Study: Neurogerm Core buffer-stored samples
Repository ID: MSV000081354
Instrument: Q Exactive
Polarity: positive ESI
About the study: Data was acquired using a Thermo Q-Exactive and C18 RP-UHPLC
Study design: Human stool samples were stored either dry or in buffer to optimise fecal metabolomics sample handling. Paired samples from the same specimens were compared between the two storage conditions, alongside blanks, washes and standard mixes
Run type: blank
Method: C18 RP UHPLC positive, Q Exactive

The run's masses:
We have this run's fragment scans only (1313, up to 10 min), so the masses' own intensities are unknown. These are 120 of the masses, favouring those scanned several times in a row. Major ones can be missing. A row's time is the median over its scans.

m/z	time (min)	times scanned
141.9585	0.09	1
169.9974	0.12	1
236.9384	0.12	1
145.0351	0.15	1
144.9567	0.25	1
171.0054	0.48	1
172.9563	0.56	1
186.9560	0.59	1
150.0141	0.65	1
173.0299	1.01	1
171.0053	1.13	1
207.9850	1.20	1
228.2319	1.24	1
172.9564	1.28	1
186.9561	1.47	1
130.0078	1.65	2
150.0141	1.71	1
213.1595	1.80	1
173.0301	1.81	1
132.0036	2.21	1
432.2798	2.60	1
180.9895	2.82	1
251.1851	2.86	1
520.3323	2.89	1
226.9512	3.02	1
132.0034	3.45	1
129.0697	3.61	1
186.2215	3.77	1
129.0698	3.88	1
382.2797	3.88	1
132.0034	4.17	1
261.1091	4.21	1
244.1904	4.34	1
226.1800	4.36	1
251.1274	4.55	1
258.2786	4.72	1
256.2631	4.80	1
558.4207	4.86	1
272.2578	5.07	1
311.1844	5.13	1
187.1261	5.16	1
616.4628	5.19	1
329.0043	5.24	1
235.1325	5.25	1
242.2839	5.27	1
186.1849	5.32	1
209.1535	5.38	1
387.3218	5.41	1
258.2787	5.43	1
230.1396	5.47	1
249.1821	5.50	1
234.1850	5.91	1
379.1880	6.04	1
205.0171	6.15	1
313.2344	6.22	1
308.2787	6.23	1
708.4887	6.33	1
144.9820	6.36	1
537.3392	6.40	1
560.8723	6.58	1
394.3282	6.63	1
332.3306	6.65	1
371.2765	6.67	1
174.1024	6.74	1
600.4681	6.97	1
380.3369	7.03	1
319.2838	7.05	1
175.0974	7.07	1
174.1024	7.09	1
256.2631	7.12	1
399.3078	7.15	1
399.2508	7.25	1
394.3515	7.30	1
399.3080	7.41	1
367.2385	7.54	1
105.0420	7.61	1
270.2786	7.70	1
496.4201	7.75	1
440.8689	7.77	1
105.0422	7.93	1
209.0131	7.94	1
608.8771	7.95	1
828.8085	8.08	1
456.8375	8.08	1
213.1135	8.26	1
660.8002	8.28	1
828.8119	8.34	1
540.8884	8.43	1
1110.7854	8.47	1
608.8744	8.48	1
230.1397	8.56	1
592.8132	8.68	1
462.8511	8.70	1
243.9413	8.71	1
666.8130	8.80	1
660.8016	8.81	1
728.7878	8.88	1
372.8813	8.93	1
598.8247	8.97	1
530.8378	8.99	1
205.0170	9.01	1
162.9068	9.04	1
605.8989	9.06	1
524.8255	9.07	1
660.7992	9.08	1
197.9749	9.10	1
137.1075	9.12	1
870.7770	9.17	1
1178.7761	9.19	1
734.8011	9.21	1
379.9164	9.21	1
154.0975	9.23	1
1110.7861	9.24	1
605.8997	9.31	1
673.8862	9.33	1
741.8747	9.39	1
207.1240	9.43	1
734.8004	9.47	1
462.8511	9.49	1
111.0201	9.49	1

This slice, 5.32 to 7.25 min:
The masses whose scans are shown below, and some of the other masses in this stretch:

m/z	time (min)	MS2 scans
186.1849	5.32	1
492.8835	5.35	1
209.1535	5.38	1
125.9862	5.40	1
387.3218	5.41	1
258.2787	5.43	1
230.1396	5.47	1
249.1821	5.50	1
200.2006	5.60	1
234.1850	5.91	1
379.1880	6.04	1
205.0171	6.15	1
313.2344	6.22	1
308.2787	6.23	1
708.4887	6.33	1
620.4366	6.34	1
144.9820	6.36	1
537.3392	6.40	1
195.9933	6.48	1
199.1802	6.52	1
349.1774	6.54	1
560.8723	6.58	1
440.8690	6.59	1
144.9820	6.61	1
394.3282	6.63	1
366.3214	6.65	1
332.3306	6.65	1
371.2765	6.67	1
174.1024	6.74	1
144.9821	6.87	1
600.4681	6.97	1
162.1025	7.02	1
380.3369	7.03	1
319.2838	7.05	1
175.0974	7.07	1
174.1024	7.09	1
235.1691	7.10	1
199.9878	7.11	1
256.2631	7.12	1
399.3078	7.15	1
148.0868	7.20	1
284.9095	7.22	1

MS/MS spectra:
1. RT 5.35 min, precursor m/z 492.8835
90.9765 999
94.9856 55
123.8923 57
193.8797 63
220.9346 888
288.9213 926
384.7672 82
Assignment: Likely inorganic or metal-containing ion. Confidence 0.80.

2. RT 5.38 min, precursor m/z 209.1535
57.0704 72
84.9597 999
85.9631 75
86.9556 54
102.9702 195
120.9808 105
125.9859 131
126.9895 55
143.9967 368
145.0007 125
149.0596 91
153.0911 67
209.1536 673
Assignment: Ion formula probably C13H21O2+. This spectrum alone may not be enough to confirm it. Some main peaks are unassigned, so the spectrum may be mixed.

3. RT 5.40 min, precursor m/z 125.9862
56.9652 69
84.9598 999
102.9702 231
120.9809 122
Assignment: Probably not a sample metabolite as such: calcium adduct ion, CaC3H4NO2+. Confidence 0.65.

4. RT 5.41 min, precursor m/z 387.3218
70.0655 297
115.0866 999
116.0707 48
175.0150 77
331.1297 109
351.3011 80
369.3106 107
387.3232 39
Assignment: Tentatively 3-hydroxyhexadecanoyl ornithine, CCCCCCCCCCCCCC(O)CC(=O)NC(CCCN)C(=O)O or a related isomer (C21H42N2O4, [M+H]+). Confidence 0.55.
Peak formulas, by exact mass: 387.3232 = C21H43N2O4+ precursor; 369.3106 = C21H41N2O3+ (H2O lost); 351.3011 = C21H39N2O2+ (2 H2O lost); 116.0707 = C5H10NO2+; 115.0866 = C5H11N2O+; 70.0655 = C4H8N+

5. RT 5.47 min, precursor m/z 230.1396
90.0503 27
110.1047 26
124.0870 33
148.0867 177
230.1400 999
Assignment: Likely formula C12H15N5 ([M+H]+, ion C12H16N5+). Confidence 0.82.
Peak formulas, by exact mass: 230.1400 = C12H16N5+ precursor; 148.0867 = C8H10N3+ (C4H6N2 lost); 124.0870 = C6H10N3+

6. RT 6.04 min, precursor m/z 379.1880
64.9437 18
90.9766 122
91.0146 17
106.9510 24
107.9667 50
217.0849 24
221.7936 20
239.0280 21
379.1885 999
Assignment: Ion formula probably C22H28NaO4+.

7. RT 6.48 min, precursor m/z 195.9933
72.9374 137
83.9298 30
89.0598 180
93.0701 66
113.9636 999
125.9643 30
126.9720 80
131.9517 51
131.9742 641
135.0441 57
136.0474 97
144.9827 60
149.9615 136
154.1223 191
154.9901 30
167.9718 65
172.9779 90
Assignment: Likely inorganic or metal-containing ion. Confidence 0.80.

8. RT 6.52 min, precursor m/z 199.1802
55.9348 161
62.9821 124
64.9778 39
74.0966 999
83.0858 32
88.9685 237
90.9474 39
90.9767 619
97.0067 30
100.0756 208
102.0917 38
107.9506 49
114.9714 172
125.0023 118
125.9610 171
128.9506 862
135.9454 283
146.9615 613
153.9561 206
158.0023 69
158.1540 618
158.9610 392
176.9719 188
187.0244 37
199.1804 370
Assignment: Ion formula probably C11H23N2O+. Some main peaks are unassigned, so the spectrum may be mixed.

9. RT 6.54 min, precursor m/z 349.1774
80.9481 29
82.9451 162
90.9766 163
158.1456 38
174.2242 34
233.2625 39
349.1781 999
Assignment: Ion formula probably C21H26NaO3+. This ion alone may not settle the call.

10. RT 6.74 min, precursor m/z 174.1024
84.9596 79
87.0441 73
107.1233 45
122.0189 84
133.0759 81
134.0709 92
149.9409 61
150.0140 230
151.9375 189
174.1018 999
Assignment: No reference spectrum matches. Formula: undetermined.

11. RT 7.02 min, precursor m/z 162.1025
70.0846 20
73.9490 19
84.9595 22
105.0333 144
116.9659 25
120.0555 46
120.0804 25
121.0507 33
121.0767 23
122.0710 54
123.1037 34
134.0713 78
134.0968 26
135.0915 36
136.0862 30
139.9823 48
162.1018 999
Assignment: Ion formula probably C9H12N3+. This spectrum alone may not be enough to confirm it.

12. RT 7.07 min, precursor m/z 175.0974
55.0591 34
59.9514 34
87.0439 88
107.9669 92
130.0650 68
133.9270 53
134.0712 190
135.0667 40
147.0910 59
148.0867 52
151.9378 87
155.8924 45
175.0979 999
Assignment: The ion is C9H11N4+. This ion alone may not settle the call.

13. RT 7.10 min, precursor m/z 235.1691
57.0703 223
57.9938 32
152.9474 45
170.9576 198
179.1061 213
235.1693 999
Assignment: Tentatively 3,5-Ditert-butyl-4-hydroxybenzaldehyde, CC(C)(C)c1cc(C=O)cc(C(C)(C)C)c1O (C15H22O2, [M+H]+). Confidence 0.68.
Ranked candidates for C15H22O2 [M+H]+: 3,5-Ditert-butyl-4-hydroxybenzaldehyde, CC(C)(C)c1cc(C=O)cc(C(C)(C)C)c1O 0.68; 3,5-Di-tert-butylsalicylaldehyde, CC(C)(C)c1cc(C=O)c(O)c(C(C)(C)C)c1 0.19; 3,5-Di-tert-butylbenzoic acid, CC(C)(C)c1cc(C(=O)O)cc(C(C)(C)C)c1 0.03; other 0.10
Peak formulas, by exact mass: 235.1693 = C15H23O2+ precursor; 179.1061 = C11H15O2+ (C4H8 lost); 57.0703 = C4H9+

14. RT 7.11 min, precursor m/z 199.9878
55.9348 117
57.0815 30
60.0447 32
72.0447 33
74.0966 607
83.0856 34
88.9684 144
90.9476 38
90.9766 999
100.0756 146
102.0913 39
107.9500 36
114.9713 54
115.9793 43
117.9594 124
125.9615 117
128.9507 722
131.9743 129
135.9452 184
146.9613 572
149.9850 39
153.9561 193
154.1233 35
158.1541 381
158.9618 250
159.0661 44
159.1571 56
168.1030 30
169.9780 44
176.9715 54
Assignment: Likely inorganic or metal-containing ion. Confidence 0.80.

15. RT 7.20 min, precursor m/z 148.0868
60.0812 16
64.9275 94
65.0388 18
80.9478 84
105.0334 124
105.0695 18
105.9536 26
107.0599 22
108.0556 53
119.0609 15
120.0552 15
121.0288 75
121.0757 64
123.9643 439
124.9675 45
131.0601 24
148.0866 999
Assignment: Ion formula probably C8H10N3+. This spectrum alone may not be enough to confirm it.

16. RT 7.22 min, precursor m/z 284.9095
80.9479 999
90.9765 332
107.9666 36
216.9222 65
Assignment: Likely inorganic or metal-containing ion. Confidence 0.80.

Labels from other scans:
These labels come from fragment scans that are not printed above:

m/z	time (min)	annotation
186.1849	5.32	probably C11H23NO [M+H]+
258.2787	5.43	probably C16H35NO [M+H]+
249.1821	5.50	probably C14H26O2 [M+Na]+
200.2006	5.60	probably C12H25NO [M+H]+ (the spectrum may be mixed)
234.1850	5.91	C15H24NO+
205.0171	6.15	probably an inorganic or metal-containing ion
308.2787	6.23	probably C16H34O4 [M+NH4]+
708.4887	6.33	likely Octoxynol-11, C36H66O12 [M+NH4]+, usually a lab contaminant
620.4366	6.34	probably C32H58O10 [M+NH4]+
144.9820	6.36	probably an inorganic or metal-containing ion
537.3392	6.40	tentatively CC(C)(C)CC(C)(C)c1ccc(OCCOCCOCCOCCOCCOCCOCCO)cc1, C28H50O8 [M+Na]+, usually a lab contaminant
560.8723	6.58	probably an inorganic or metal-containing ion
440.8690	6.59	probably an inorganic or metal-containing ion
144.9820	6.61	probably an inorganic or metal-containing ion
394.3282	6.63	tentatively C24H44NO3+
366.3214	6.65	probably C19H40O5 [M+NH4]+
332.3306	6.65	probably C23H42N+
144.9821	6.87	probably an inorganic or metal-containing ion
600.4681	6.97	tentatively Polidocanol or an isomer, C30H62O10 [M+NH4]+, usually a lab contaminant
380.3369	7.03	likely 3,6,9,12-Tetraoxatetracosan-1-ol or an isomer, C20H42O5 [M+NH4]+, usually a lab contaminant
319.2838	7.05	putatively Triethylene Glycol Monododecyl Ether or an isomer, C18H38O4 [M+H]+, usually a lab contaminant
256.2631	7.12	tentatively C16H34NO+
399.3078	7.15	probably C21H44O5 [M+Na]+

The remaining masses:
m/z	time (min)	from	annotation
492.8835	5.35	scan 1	probably an inorganic or metal-containing ion
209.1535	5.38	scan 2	tentatively C13H21O2+ (the spectrum may be mixed)
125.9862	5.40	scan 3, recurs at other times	probably a calcium adduct ion (perhaps background, or a peak's tail)
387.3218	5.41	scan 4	tentatively 3-hydroxyhexadecanoyl ornithine or an isomer, C21H42N2O4 [M+H]+
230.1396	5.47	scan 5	probably C12H15N5 [M+H]+
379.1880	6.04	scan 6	tentatively C22H28NaO4+
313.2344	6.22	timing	probably [M+Na]+ of the molecule that gives 308.2787 (C16H34O4)
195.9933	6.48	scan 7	probably an inorganic or metal-containing ion
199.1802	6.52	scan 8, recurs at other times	tentatively C11H23N2O+ (the spectrum may be mixed) (perhaps background, or a peak's tail)
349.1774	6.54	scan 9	tentatively C21H26NaO3+
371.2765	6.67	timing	probably [M+Na]+ of the molecule that gives 366.3214 (C19H40O5)
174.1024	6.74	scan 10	no label
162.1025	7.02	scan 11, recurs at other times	tentatively C9H12N3+ (perhaps background, or a peak's tail)
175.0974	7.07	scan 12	probably C9H11N4+
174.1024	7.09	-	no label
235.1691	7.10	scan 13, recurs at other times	tentatively 3,5-Ditert-butyl-4-hydroxybenzaldehyde, C15H22O2 [M+H]+, usually a lab contaminant (perhaps background, or a peak's tail)
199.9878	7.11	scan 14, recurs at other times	probably an inorganic or metal-containing ion (perhaps background, or a peak's tail)
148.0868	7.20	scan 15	tentatively C8H10N3+
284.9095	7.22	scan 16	probably an inorganic or metal-containing ion

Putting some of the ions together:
- At 6.23 min, 2 masses probably come from one molecule, C16H34O4: 308.2787 [M+NH4]+ and 313.2344 [M+Na]+.
- At 6.65 min, 2 masses probably come from one molecule, C19H40O5: 366.3214 [M+NH4]+ and 371.2765 [M+Na]+.